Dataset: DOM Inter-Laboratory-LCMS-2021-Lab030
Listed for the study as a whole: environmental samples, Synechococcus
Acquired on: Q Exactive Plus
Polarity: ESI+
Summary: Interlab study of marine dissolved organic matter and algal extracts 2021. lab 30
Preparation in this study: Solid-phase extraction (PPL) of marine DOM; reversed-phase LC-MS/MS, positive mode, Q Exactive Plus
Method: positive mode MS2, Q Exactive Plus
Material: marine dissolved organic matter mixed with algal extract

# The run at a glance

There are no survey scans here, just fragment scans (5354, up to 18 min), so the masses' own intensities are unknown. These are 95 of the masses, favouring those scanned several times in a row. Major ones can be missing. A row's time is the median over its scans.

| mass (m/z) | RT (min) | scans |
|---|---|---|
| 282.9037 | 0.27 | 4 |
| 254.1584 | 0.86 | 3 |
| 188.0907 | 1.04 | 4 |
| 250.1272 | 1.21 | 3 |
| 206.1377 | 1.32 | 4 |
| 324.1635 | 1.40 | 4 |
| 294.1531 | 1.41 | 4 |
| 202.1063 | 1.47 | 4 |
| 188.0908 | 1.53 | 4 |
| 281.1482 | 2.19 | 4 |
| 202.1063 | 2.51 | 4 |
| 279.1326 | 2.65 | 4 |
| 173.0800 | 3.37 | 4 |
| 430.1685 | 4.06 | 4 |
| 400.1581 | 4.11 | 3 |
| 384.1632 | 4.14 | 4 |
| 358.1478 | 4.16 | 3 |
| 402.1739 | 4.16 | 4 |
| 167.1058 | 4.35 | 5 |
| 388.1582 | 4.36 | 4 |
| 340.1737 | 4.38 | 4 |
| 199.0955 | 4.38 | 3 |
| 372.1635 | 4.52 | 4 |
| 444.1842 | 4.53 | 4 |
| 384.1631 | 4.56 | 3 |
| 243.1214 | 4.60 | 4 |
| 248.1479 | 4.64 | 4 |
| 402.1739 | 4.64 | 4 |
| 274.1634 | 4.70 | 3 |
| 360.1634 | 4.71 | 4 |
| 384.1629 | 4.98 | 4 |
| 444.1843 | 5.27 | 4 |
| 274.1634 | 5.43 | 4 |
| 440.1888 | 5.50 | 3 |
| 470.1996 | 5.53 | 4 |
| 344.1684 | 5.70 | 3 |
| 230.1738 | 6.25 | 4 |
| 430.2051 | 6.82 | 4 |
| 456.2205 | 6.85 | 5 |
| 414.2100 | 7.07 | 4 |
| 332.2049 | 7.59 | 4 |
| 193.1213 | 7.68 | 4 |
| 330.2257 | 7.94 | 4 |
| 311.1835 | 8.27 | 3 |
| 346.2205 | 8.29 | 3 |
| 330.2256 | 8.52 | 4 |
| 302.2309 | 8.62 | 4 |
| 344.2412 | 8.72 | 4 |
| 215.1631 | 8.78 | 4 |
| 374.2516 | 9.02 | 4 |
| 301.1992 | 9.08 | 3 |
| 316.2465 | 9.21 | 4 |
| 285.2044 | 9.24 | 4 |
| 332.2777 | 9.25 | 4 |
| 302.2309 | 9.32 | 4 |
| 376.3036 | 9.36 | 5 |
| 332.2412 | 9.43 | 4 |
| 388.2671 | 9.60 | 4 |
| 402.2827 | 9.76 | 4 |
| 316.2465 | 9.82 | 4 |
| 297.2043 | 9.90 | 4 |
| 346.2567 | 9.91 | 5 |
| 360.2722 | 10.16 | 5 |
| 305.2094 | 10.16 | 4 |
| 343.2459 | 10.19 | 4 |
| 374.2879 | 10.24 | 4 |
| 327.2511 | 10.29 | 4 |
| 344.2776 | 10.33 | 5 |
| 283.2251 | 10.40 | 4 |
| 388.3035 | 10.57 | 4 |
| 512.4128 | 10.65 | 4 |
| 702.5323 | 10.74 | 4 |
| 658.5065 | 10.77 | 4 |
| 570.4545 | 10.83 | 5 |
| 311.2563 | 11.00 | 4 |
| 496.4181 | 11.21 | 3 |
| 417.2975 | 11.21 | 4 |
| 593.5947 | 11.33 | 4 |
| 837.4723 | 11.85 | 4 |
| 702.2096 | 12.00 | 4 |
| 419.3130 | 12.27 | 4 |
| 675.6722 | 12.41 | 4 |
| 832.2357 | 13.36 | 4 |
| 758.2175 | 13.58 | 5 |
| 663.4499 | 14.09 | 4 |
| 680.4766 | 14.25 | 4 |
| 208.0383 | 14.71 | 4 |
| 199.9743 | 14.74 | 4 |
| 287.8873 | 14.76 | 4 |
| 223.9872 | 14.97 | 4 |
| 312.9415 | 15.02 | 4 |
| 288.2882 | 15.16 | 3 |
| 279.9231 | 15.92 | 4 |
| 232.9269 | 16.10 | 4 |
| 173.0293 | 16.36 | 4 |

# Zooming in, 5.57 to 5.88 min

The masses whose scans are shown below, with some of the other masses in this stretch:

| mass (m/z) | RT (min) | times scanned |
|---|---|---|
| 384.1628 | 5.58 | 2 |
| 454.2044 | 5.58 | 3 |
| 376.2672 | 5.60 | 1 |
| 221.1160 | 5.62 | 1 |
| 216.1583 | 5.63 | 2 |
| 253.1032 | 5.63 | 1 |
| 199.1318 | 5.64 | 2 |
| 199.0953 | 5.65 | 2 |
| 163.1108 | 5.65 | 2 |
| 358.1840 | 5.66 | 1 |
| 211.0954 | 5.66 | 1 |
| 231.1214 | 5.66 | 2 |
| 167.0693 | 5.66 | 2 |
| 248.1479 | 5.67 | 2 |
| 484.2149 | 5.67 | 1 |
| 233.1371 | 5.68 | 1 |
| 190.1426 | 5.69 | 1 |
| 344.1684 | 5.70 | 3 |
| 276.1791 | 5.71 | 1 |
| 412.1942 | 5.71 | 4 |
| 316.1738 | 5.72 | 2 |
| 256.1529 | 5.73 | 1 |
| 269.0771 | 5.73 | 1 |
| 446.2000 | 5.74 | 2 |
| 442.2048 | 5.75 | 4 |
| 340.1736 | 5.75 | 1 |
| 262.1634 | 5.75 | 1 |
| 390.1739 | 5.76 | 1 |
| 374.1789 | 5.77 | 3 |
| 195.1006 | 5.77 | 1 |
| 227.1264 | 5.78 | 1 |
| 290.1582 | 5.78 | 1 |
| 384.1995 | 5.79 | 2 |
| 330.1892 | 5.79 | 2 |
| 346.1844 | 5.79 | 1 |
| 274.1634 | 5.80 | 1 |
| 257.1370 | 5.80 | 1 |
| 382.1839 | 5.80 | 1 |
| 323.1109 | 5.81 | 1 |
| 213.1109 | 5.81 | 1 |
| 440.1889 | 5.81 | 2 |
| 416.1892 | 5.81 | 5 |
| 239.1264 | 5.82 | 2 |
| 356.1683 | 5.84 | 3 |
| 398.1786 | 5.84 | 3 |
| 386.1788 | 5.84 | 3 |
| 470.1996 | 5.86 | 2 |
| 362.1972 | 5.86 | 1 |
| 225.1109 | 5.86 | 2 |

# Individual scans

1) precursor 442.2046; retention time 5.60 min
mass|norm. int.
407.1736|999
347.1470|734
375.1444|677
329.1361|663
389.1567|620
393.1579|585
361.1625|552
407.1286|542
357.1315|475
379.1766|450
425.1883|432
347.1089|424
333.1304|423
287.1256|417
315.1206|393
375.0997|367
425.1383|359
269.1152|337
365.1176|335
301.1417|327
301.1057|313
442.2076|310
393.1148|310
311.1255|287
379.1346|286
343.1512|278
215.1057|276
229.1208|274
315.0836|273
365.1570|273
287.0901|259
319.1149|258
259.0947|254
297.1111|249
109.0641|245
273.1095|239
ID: The ion is C21H32NO9+. This scan alone may not settle the call.

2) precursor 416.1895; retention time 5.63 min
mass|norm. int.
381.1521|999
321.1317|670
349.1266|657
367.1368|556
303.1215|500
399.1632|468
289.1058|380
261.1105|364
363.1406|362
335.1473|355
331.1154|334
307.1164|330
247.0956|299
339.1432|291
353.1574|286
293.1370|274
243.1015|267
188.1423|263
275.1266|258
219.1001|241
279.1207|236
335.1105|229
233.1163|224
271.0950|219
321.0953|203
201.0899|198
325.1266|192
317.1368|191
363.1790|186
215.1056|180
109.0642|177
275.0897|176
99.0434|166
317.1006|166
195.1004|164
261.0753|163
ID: The ion is C19H30NO9+. (p = 1.00).
Assigned peaks:
  99.0434 = C5H7O2+
  109.0642 = C7H9O+
  188.1423 = C13H18N+
  195.1004 = C11H15O3+
  201.0899 = C13H13O2+
  215.1056 = C14H15O2+
  219.1001 = C13H15O3+
  233.1163 = C14H17O3+
  271.0950 = C16H15O4+
  275.1266 = C16H19O4+
  279.1207 = C15H19O5+
  289.1058 = C16H17O5+
  293.1370 = C16H21O5+
  303.1215 = C17H19O5+
  307.1164 = C16H19O6+
  317.1006 = C17H17O6+
  317.1368 = C18H21O5+
  321.0953 = C16H17O7+
  321.1317 = C17H21O6+
  325.1266 = C16H21O7+
  331.1154 = C18H19O6+
  335.1105 = C17H19O7+
  335.1473 = C18H23O6+
  349.1266 = C18H21O7+
  353.1574 = C18H25O7+
  367.1368 = C18H23O8+
  381.1521 = C19H25O8+
  399.1632 = C19H27O9+

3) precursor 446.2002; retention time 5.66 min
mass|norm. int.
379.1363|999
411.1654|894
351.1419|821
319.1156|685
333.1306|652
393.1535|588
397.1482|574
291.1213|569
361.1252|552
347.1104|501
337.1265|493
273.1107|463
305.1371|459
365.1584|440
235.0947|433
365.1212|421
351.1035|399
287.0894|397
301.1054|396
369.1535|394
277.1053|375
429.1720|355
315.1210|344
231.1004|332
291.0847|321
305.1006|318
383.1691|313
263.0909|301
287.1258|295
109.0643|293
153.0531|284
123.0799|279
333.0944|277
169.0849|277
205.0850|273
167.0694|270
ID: Ion C20H32NO10+, likely [M+NH4]+ of C20H28O10; structure open. (p = 0.95).
Assigned peaks:
  109.0643 = C7H9O+
  123.0799 = C8H11O+
  153.0531 = C8H9O3+
  167.0694 = C9H11O3+
  169.0849 = C9H13O3+
  205.0850 = C12H13O3+
  231.1004 = C14H15O3+
  235.0947 = C13H15O4+
  287.1258 = C17H19O4+
  301.1054 = C17H17O5+
  305.1371 = C17H21O5+
  315.1210 = C18H19O5+
  319.1156 = C17H19O6+
  333.0944 = C17H17O7+
  333.1306 = C18H21O6+
  337.1265 = C17H21O7+
  347.1104 = C18H19O7+
  351.1419 = C18H23O7+
  361.1252 = C19H21O7+
  365.1212 = C18H21O8+
  365.1584 = C19H25O7+
  379.1363 = C19H23O8+
  397.1482 = C19H25O9+
  429.1720 = C20H29O10+

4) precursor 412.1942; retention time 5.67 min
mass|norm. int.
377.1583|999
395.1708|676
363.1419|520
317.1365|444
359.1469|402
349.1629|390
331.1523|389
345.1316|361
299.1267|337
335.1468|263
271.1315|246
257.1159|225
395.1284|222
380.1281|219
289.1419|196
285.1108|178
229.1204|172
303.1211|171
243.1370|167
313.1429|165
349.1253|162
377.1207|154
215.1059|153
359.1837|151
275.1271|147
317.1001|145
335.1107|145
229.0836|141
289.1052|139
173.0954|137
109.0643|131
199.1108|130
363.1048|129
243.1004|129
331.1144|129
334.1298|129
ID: Ion C20H30NO8+, likely [M+NH4]+ of C20H26O8; structure open. (p = 0.97).
Assigned peaks:
  109.0643 = C7H9O+
  173.0954 = C12H13O+
  199.1108 = C14H15O+
  215.1059 = C14H15O2+
  229.1204 = C15H17O2+
  243.1370 = C16H19O2+
  271.1315 = C17H19O3+
  275.1271 = C16H19O4+
  285.1108 = C17H17O4+
  289.1419 = C17H21O4+
  299.1267 = C18H19O4+
  303.1211 = C17H19O5+
  317.1001 = C17H17O6+
  317.1365 = C18H21O5+
  331.1523 = C19H23O5+
  335.1107 = C17H19O7+
  335.1468 = C18H23O6+
  345.1316 = C19H21O6+
  349.1253 = C18H21O7+
  349.1629 = C19H25O6+
  359.1469 = C20H23O6+
  363.1419 = C19H23O7+
  377.1583 = C20H25O7+

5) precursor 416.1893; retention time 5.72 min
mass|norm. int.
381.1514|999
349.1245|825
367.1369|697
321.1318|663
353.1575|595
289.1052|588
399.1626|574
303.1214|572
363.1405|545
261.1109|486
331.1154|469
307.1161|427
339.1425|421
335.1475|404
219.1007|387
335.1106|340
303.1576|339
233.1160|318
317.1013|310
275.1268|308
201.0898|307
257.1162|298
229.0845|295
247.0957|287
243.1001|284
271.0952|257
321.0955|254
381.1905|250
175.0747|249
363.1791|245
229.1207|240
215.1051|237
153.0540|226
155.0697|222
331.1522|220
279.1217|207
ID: Ion C19H30NO9+, likely [M+NH4]+ of C19H26O9; structure open. (p = 0.96).
Assigned peaks:
  153.0540 = C8H9O3+
  155.0697 = C8H11O3+
  175.0747 = C11H11O2+
  201.0898 = C13H13O2+
  215.1051 = C14H15O2+
  219.1007 = C13H15O3+
  233.1160 = C14H17O3+
  257.1162 = C16H17O3+
  271.0952 = C16H15O4+
  275.1268 = C16H19O4+
  279.1217 = C15H19O5+
  289.1052 = C16H17O5+
  303.1214 = C17H19O5+
  303.1576 = C18H23O4+
  307.1161 = C16H19O6+
  321.0955 = C16H17O7+
  321.1318 = C17H21O6+
  331.1154 = C18H19O6+
  335.1106 = C17H19O7+
  335.1475 = C18H23O6+
  339.1425 = C17H23O7+
  353.1575 = C18H25O7+
  367.1369 = C18H23O8+
  381.1514 = C19H25O8+
  399.1626 = C19H27O9+

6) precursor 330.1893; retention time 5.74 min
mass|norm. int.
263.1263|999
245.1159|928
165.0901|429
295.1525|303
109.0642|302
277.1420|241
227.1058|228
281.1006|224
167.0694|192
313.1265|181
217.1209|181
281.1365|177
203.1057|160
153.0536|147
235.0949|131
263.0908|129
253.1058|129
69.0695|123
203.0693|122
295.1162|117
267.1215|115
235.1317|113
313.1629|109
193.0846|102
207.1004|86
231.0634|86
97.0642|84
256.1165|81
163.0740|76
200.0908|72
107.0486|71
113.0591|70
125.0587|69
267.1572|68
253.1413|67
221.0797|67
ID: Ion C16H28NO6+, likely [M+NH4]+ of C16H24O6; structure open. (p = 0.98).
Assigned peaks:
  69.0695 = C5H9+
  97.0642 = C6H9O+
  107.0486 = C7H7O+
  109.0642 = C7H9O+
  113.0591 = C6H9O2+
  125.0587 = C7H9O2+
  153.0536 = C8H9O3+
  163.0740 = C10H11O2+
  165.0901 = C10H13O2+
  167.0694 = C9H11O3+
  200.0908 = C9H14NO4+
  203.1057 = C13H15O2+
  217.1209 = C14H17O2+
  227.1058 = C15H15O2+
  235.0949 = C13H15O4+
  235.1317 = C14H19O3+
  245.1159 = C15H17O3+
  253.1058 = C13H17O5+
  253.1413 = C14H21O4+
  256.1165 = C12H18NO5+
  263.1263 = C15H19O4+
  267.1215 = C14H19O5+
  267.1572 = C15H23O4+
  277.1420 = C16H21O4+
  281.1365 = C15H21O5+
  295.1525 = C16H23O5+
  313.1629 = C16H25O6+

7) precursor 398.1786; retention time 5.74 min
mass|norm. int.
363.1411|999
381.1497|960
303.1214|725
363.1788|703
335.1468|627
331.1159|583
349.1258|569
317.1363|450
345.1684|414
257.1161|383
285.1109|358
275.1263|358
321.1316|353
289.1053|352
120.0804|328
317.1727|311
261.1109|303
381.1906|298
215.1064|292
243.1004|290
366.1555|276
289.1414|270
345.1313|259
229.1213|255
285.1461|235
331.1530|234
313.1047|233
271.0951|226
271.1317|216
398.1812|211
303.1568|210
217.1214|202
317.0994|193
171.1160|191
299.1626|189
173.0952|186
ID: The ion is C19H28NO8+. (p = 1.00).
Assigned peaks:
  171.1160 = C13H15+
  173.0952 = C12H13O+
  217.1214 = C14H17O2+
  229.1213 = C15H17O2+
  257.1161 = C16H17O3+
  261.1109 = C15H17O4+
  271.0951 = C16H15O4+
  271.1317 = C17H19O3+
  275.1263 = C16H19O4+
  285.1109 = C17H17O4+
  285.1461 = C18H21O3+
  289.1053 = C16H17O5+
  289.1414 = C17H21O4+
  303.1214 = C17H19O5+
  303.1568 = C18H23O4+
  313.1047 = C18H17O5+
  317.0994 = C17H17O6+
  317.1363 = C18H21O5+
  321.1316 = C17H21O6+
  331.1159 = C18H19O6+
  335.1468 = C18H23O6+
  345.1313 = C19H21O6+
  349.1258 = C18H21O7+
  363.1411 = C19H23O7+
  398.1812 = C19H28NO8+ (precursor)

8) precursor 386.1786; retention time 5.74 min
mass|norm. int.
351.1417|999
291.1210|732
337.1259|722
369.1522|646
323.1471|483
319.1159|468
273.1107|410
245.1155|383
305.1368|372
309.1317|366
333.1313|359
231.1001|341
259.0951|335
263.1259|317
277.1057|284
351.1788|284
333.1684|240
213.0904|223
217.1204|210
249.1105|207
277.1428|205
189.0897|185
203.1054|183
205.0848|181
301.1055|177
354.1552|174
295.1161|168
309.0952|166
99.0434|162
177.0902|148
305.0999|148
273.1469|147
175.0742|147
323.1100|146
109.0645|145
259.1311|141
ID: Ion C18H28NO8+, likely [M+NH4]+ of C18H24O8; structure open. (p = 0.96).
Assigned peaks:
  99.0434 = C5H7O2+
  109.0645 = C7H9O+
  175.0742 = C11H11O2+
  177.0902 = C11H13O2+
  189.0897 = C12H13O2+
  203.1054 = C13H15O2+
  205.0848 = C12H13O3+
  217.1204 = C14H17O2+
  245.1155 = C15H17O3+
  249.1105 = C14H17O4+
  259.0951 = C15H15O4+
  259.1311 = C16H19O3+
  263.1259 = C15H19O4+
  273.1107 = C16H17O4+
  273.1469 = C17H21O3+
  277.1057 = C15H17O5+
  277.1428 = C16H21O4+
  291.1210 = C16H19O5+
  295.1161 = C15H19O6+
  301.1055 = C17H17O5+
  305.0999 = C16H17O6+
  305.1368 = C17H21O5+
  309.0952 = C15H17O7+
  309.1317 = C16H21O6+
  319.1159 = C17H19O6+
  323.1100 = C16H19O7+
  323.1471 = C17H23O6+
  333.1313 = C18H21O6+
  337.1259 = C17H21O7+
  351.1417 = C18H23O7+
  369.1522 = C18H25O8+

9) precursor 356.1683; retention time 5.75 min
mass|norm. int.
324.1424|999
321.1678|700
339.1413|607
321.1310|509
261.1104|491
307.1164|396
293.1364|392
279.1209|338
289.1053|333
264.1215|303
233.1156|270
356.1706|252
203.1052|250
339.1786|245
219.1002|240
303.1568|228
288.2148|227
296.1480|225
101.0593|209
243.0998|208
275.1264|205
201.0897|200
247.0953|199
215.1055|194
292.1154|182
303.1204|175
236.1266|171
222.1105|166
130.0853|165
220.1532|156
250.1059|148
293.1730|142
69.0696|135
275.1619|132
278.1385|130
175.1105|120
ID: The ion is C17H26NO7+. (p = 1.00).
Assigned peaks:
  69.0696 = C5H9+
  101.0593 = C5H9O2+
  175.1105 = C12H15O+
  203.1052 = C13H15O2+
  215.1055 = C14H15O2+
  219.1002 = C13H15O3+
  220.1532 = C10H22NO4+
  222.1105 = C12H16NO3+
  233.1156 = C14H17O3+
  236.1266 = C13H18NO3+
  243.0998 = C15H15O3+
  247.0953 = C14H15O4+
  250.1059 = C13H16NO4+
  261.1104 = C15H17O4+
  264.1215 = C14H18NO4+
  275.1264 = C16H19O4+
  279.1209 = C15H19O5+
  289.1053 = C16H17O5+
  292.1154 = C15H18NO5+
  293.1364 = C16H21O5+
  296.1480 = C15H22NO5+
  303.1204 = C17H19O5+
  307.1164 = C16H19O6+
  321.1310 = C17H21O6+
  324.1424 = C16H22NO6+
  339.1413 = C17H23O7+
  356.1706 = C17H26NO7+ (precursor)

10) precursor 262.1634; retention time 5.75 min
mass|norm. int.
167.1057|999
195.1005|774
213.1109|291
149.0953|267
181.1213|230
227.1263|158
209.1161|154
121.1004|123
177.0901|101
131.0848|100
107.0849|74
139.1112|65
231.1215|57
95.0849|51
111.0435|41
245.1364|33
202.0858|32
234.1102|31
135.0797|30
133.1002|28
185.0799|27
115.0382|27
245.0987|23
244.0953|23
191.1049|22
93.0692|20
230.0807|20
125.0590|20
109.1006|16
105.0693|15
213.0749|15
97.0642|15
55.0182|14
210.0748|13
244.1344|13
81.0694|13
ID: Ion C12H24NO5+, likely [M+NH4]+ of C12H20O5; structure open. (p = 0.99).
Assigned peaks:
  95.0849 = C7H11+
  107.0849 = C8H11+
  111.0435 = C6H7O2+
  121.1004 = C9H13+
  131.0848 = C10H11+
  139.1112 = C9H15O+
  149.0953 = C10H13O+
  167.1057 = C10H15O2+
  177.0901 = C11H13O2+
  181.1213 = C11H17O2+
  195.1005 = C11H15O3+
  209.1161 = C12H17O3+
  213.1109 = C11H17O4+
  227.1263 = C12H19O4+
  231.1215 = C11H19O5+

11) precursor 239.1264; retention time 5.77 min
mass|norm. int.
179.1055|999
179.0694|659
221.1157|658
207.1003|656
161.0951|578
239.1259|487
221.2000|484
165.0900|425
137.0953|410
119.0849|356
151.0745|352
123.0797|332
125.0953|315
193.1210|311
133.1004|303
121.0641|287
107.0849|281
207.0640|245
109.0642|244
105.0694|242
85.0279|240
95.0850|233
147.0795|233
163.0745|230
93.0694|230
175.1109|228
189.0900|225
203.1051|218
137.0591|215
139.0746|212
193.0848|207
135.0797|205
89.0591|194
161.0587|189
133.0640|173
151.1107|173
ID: The ion is C13H19O4+. (p = 1.00).
Assigned peaks:
  85.0279 = C4H5O2+
  89.0591 = C4H9O2+
  93.0694 = C7H9+
  95.0850 = C7H11+
  105.0694 = C8H9+
  107.0849 = C8H11+
  109.0642 = C7H9O+
  119.0849 = C9H11+
  121.0641 = C8H9O+
  123.0797 = C8H11O+
  125.0953 = C8H13O+
  133.0640 = C9H9O+
  133.1004 = C10H13+
  135.0797 = C9H11O+
  137.0591 = C8H9O2+
  137.0953 = C9H13O+
  139.0746 = C8H11O2+
  147.0795 = C10H11O+
  151.0745 = C9H11O2+
  151.1107 = C10H15O+
  161.0587 = C10H9O2+
  161.0951 = C11H13O+
  163.0745 = C10H11O2+
  165.0900 = C10H13O2+
  175.1109 = C12H15O+
  179.0694 = C10H11O3+
  179.1055 = C11H15O2+
  189.0900 = C12H13O2+
  193.0848 = C11H13O3+
  193.1210 = C12H17O2+
  203.1051 = C13H15O2+
  207.1003 = C12H15O3+
  221.1157 = C13H17O3+
  239.1259 = C13H19O4+ (precursor)

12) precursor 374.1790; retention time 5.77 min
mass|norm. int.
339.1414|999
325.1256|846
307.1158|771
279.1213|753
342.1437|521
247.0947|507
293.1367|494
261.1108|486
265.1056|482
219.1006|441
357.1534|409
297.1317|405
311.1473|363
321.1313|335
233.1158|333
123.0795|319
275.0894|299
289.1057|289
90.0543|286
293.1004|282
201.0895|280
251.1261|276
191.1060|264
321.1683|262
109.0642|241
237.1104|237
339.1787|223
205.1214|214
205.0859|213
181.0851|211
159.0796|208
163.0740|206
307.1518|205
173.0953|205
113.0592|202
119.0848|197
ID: The ion is C17H28NO8+. (p = 1.00).
Assigned peaks:
  109.0642 = C7H9O+
  113.0592 = C6H9O2+
  119.0848 = C9H11+
  123.0795 = C8H11O+
  159.0796 = C11H11O+
  163.0740 = C10H11O2+
  173.0953 = C12H13O+
  181.0851 = C10H13O3+
  191.1060 = C12H15O2+
  201.0895 = C13H13O2+
  205.1214 = C13H17O2+
  233.1158 = C14H17O3+
  237.1104 = C13H17O4+
  247.0947 = C14H15O4+
  251.1261 = C14H19O4+
  261.1108 = C15H17O4+
  265.1056 = C14H17O5+
  275.0894 = C15H15O5+
  279.1213 = C15H19O5+
  289.1057 = C16H17O5+
  293.1004 = C15H17O6+
  293.1367 = C16H21O5+
  297.1317 = C15H21O6+
  307.1158 = C16H19O6+
  311.1473 = C16H23O6+
  321.1313 = C17H21O6+
  325.1256 = C16H21O7+
  339.1414 = C17H23O7+

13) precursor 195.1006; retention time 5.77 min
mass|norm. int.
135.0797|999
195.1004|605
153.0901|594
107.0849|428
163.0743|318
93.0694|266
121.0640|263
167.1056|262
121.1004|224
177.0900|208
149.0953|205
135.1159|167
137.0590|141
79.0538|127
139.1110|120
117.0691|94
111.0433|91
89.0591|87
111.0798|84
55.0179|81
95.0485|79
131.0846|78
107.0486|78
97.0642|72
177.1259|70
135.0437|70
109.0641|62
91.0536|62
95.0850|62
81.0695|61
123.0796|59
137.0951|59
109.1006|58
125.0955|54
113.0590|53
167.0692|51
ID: The ion is C11H15O3+. (p = 1.00).
Assigned peaks:
  55.0179 = C3H3O+
  79.0538 = C6H7+
  81.0695 = C6H9+
  91.0536 = C7H7+
  93.0694 = C7H9+
  95.0485 = C6H7O+
  95.0850 = C7H11+
  97.0642 = C6H9O+
  107.0486 = C7H7O+
  107.0849 = C8H11+
  109.0641 = C7H9O+
  109.1006 = C8H13+
  111.0433 = C6H7O2+
  111.0798 = C7H11O+
  113.0590 = C6H9O2+
  117.0691 = C9H9+
  121.0640 = C8H9O+
  121.1004 = C9H13+
  123.0796 = C8H11O+
  125.0955 = C8H13O+
  131.0846 = C10H11+
  135.0437 = C8H7O2+
  135.0797 = C9H11O+
  137.0590 = C8H9O2+
  137.0951 = C9H13O+
  139.1110 = C9H15O+
  149.0953 = C10H13O+
  153.0901 = C9H13O2+
  163.0743 = C10H11O2+
  167.0692 = C9H11O3+
  167.1056 = C10H15O2+
  177.0900 = C11H13O2+
  195.1004 = C11H15O3+ (precursor)

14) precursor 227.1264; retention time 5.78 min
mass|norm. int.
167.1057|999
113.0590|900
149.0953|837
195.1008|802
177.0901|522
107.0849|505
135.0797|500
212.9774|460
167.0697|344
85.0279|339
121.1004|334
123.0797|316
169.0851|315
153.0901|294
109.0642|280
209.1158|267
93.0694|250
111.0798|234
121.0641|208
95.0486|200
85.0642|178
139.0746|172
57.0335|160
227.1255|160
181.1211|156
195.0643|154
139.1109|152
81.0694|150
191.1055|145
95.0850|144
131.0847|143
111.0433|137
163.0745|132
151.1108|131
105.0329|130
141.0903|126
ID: The ion is C12H19O4+. (p = 1.00).
Assigned peaks:
  57.0335 = C3H5O+
  81.0694 = C6H9+
  85.0279 = C4H5O2+
  85.0642 = C5H9O+
  93.0694 = C7H9+
  95.0486 = C6H7O+
  95.0850 = C7H11+
  105.0329 = C7H5O+
  107.0849 = C8H11+
  109.0642 = C7H9O+
  111.0433 = C6H7O2+
  111.0798 = C7H11O+
  113.0590 = C6H9O2+
  121.0641 = C8H9O+
  121.1004 = C9H13+
  123.0797 = C8H11O+
  131.0847 = C10H11+
  135.0797 = C9H11O+
  139.0746 = C8H11O2+
  139.1109 = C9H15O+
  141.0903 = C8H13O2+
  149.0953 = C10H13O+
  151.1108 = C10H15O+
  153.0901 = C9H13O2+
  163.0745 = C10H11O2+
  167.0697 = C9H11O3+
  167.1057 = C10H15O2+
  169.0851 = C9H13O3+
  177.0901 = C11H13O2+
  181.1211 = C11H17O2+
  191.1055 = C12H15O2+
  195.1008 = C11H15O3+
  209.1158 = C12H17O3+
  227.1255 = C12H19O4+ (precursor)

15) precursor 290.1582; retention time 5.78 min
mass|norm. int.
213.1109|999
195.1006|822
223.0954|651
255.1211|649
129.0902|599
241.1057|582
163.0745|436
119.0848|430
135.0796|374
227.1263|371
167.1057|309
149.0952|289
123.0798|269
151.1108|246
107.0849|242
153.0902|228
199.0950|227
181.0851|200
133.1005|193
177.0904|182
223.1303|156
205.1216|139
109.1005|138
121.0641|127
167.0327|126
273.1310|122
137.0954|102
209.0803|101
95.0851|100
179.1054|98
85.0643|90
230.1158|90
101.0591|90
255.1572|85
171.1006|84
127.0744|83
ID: The ion is C13H24NO6+. (p = 1.00).
Assigned peaks:
  85.0643 = C5H9O+
  95.0851 = C7H11+
  101.0591 = C5H9O2+
  107.0849 = C8H11+
  109.1005 = C8H13+
  119.0848 = C9H11+
  121.0641 = C8H9O+
  123.0798 = C8H11O+
  127.0744 = C7H11O2+
  129.0902 = C7H13O2+
  133.1005 = C10H13+
  135.0796 = C9H11O+
  137.0954 = C9H13O+
  149.0952 = C10H13O+
  151.1108 = C10H15O+
  153.0902 = C9H13O2+
  163.0745 = C10H11O2+
  167.1057 = C10H15O2+
  171.1006 = C9H15O3+
  177.0904 = C11H13O2+
  179.1054 = C11H15O2+
  181.0851 = C10H13O3+
  195.1006 = C11H15O3+
  199.0950 = C10H15O4+
  209.0803 = C11H13O4+
  213.1109 = C11H17O4+
  223.0954 = C12H15O4+
  227.1263 = C12H19O4+
  241.1057 = C12H17O5+
  255.1211 = C13H19O5+
  273.1310 = C13H21O6+

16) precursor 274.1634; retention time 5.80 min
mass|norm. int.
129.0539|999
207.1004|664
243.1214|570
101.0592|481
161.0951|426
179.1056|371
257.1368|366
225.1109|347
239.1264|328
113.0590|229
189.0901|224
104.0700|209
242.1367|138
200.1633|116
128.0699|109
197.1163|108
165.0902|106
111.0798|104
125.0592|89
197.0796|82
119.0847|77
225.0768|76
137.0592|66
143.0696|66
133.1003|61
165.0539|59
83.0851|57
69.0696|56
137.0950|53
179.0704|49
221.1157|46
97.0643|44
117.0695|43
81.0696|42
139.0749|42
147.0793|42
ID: The ion is C13H24NO5+. (p = 1.00).
Assigned peaks:
  69.0696 = C5H9+
  81.0696 = C6H9+
  83.0851 = C6H11+
  97.0643 = C6H9O+
  101.0592 = C5H9O2+
  111.0798 = C7H11O+
  113.0590 = C6H9O2+
  117.0695 = C9H9+
  119.0847 = C9H11+
  125.0592 = C7H9O2+
  129.0539 = C6H9O3+
  133.1003 = C10H13+
  137.0592 = C8H9O2+
  137.0950 = C9H13O+
  139.0749 = C8H11O2+
  143.0696 = C7H11O3+
  147.0793 = C10H11O+
  161.0951 = C11H13O+
  165.0902 = C10H13O2+
  179.1056 = C11H15O2+
  189.0901 = C12H13O2+
  197.0796 = C10H13O4+
  197.1163 = C11H17O3+
  200.1633 = C11H22NO2+
  207.1004 = C12H15O3+
  221.1157 = C13H17O3+
  225.1109 = C12H17O4+
  239.1264 = C13H19O4+
  242.1367 = C12H20NO4+
  243.1214 = C12H19O5+
  257.1368 = C13H21O5+

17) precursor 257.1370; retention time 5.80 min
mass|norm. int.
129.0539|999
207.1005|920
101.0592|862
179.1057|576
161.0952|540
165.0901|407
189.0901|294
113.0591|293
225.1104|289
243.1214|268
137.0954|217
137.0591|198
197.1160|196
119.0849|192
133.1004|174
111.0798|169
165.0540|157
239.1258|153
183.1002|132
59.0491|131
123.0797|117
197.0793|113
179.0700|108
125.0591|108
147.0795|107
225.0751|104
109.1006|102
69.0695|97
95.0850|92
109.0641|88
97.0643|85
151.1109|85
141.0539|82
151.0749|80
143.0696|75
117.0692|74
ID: The ion is C13H21O5+. (p = 0.99).
Assigned peaks:
  59.0491 = C3H7O+
  69.0695 = C5H9+
  95.0850 = C7H11+
  97.0643 = C6H9O+
  101.0592 = C5H9O2+
  109.0641 = C7H9O+
  109.1006 = C8H13+
  111.0798 = C7H11O+
  113.0591 = C6H9O2+
  117.0692 = C9H9+
  119.0849 = C9H11+
  123.0797 = C8H11O+
  125.0591 = C7H9O2+
  129.0539 = C6H9O3+
  133.1004 = C10H13+
  137.0591 = C8H9O2+
  137.0954 = C9H13O+
  141.0539 = C7H9O3+
  143.0696 = C7H11O3+
  147.0795 = C10H11O+
  151.0749 = C9H11O2+
  151.1109 = C10H15O+
  161.0952 = C11H13O+
  165.0901 = C10H13O2+
  179.0700 = C10H11O3+
  179.1057 = C11H15O2+
  183.1002 = C10H15O3+
  189.0901 = C12H13O2+
  197.0793 = C10H13O4+
  197.1160 = C11H17O3+
  207.1005 = C12H15O3+
  225.1104 = C12H17O4+
  239.1258 = C13H19O4+
  243.1214 = C12H19O5+

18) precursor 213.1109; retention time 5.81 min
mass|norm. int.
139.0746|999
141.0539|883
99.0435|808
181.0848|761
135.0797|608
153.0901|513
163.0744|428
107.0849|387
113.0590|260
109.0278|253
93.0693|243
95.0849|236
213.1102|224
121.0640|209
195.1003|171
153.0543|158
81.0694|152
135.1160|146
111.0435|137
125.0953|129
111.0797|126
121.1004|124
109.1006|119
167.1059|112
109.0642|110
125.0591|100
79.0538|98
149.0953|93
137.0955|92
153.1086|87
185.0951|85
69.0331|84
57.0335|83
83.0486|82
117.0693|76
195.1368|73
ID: The ion is C11H17O4+. (p = 1.00).
Assigned peaks:
  57.0335 = C3H5O+
  69.0331 = C4H5O+
  79.0538 = C6H7+
  81.0694 = C6H9+
  83.0486 = C5H7O+
  93.0693 = C7H9+
  95.0849 = C7H11+
  99.0435 = C5H7O2+
  107.0849 = C8H11+
  109.0278 = C6H5O2+
  109.0642 = C7H9O+
  109.1006 = C8H13+
  111.0435 = C6H7O2+
  111.0797 = C7H11O+
  113.0590 = C6H9O2+
  117.0693 = C9H9+
  121.0640 = C8H9O+
  121.1004 = C9H13+
  125.0591 = C7H9O2+
  125.0953 = C8H13O+
  135.0797 = C9H11O+
  135.1160 = C10H15+
  137.0955 = C9H13O+
  139.0746 = C8H11O2+
  141.0539 = C7H9O3+
  149.0953 = C10H13O+
  153.0543 = C8H9O3+
  153.0901 = C9H13O2+
  163.0744 = C10H11O2+
  167.1059 = C10H15O2+
  181.0848 = C10H13O3+
  195.1003 = C11H15O3+
  213.1102 = C11H17O4+ (precursor)

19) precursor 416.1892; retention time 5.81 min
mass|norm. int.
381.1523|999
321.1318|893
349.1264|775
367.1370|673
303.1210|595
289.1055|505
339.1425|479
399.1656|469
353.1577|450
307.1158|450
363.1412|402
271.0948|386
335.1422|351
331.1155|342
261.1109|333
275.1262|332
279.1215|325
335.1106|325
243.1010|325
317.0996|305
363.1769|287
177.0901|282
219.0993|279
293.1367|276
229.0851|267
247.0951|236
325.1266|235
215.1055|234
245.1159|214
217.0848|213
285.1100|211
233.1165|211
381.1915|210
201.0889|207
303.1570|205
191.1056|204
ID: Ion C19H30NO9+, likely [M+NH4]+ of C19H26O9; structure open. (p = 0.97).
Assigned peaks:
  177.0901 = C11H13O2+
  191.1056 = C12H15O2+
  201.0889 = C13H13O2+
  215.1055 = C14H15O2+
  217.0848 = C13H13O3+
  233.1165 = C14H17O3+
  271.0948 = C16H15O4+
  275.1262 = C16H19O4+
  279.1215 = C15H19O5+
  285.1100 = C17H17O4+
  289.1055 = C16H17O5+
  293.1367 = C16H21O5+
  303.1210 = C17H19O5+
  303.1570 = C18H23O4+
  307.1158 = C16H19O6+
  317.0996 = C17H17O6+
  321.1318 = C17H21O6+
  325.1266 = C16H21O7+
  331.1155 = C18H19O6+
  335.1106 = C17H19O7+
  339.1425 = C17H23O7+
  349.1264 = C18H21O7+
  353.1577 = C18H25O7+
  363.1412 = C19H23O7+
  367.1370 = C18H23O8+
  381.1523 = C19H25O8+

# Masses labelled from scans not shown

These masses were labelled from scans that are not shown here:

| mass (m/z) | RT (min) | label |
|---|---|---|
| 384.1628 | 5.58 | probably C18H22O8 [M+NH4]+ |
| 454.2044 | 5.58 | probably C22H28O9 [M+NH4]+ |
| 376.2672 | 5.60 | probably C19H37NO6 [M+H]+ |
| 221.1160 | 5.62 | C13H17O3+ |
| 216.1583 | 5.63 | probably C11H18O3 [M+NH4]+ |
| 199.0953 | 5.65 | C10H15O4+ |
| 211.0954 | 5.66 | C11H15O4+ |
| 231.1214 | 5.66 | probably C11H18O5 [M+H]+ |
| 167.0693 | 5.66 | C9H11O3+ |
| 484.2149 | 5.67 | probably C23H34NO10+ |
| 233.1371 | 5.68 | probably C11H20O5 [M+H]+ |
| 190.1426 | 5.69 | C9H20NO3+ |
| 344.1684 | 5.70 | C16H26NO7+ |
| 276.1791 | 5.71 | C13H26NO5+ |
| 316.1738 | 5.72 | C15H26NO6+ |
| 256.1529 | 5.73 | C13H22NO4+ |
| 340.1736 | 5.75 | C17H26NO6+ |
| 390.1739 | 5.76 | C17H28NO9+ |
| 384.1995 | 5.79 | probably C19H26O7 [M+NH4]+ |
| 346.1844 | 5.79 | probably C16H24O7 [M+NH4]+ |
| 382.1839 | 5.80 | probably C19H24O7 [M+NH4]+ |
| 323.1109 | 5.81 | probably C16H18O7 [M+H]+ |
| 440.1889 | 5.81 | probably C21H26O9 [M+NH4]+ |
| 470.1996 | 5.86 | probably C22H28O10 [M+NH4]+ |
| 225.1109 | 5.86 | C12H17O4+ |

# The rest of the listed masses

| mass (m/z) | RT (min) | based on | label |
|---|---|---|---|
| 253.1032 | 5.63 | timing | probably [M+Na]+ of the molecule that gives 231.1214 (C11H18O5) |
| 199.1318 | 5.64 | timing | probably [M+H]+ of the molecule that gives 216.1583 (C11H18O3) |
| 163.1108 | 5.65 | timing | probably [M+H-2H2O]+ of the molecule that gives 216.1583 (C11H18O3) |
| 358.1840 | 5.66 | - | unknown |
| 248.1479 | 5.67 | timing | probably [M+NH4]+ of the molecule that gives 231.1214 (C11H18O5) |
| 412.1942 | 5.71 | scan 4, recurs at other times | probably C20H26O8 [M+NH4]+ (perhaps background, or a peak's tail) |
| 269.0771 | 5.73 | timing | probably [M+K]+ of the molecule that gives 231.1214 (C11H18O5) |
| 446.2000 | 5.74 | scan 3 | probably C20H28O10 [M+NH4]+ |
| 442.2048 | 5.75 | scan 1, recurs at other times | probably C21H32NO9+ (perhaps background, or a peak's tail) |
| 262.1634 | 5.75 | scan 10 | probably C12H20O5 [M+NH4]+ |
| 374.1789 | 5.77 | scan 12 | C17H28NO8+ |
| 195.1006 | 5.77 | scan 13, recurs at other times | C11H15O3+ (perhaps background, or a peak's tail) |
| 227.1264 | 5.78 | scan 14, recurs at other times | C12H19O4+ (perhaps background, or a peak's tail) |
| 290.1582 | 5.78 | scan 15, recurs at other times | C13H24NO6+ (perhaps background, or a peak's tail) |
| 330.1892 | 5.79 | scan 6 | probably C16H24O6 [M+NH4]+ |
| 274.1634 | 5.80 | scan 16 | C13H24NO5+ |
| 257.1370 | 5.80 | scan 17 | C13H21O5+ |
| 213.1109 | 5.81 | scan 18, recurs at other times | C11H17O4+ (perhaps background, or a peak's tail) |
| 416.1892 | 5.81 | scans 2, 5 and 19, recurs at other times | probably C19H26O9 [M+NH4]+ (perhaps background, or a peak's tail) |
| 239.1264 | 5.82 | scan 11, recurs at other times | C13H19O4+ (perhaps background, or a peak's tail) |
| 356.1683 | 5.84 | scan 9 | C17H26NO7+ |
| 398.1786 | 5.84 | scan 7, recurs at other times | C19H28NO8+ (perhaps background, or a peak's tail) |
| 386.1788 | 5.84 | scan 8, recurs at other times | probably C18H24O8 [M+NH4]+ (perhaps background, or a peak's tail) |
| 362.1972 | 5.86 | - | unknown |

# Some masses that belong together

- At 5.63 min, 3 masses probably come from one molecule, C11H18O3: 216.1583 [M+NH4]+, 199.1318 [M+H]+ and 163.1108 [M+H-2H2O]+.
- At 5.66 min, 4 masses probably come from one molecule, C11H18O5: 231.1214 [M+H]+, 253.1032 [M+Na]+, 248.1479 [M+NH4]+ and 269.0771 [M+K]+.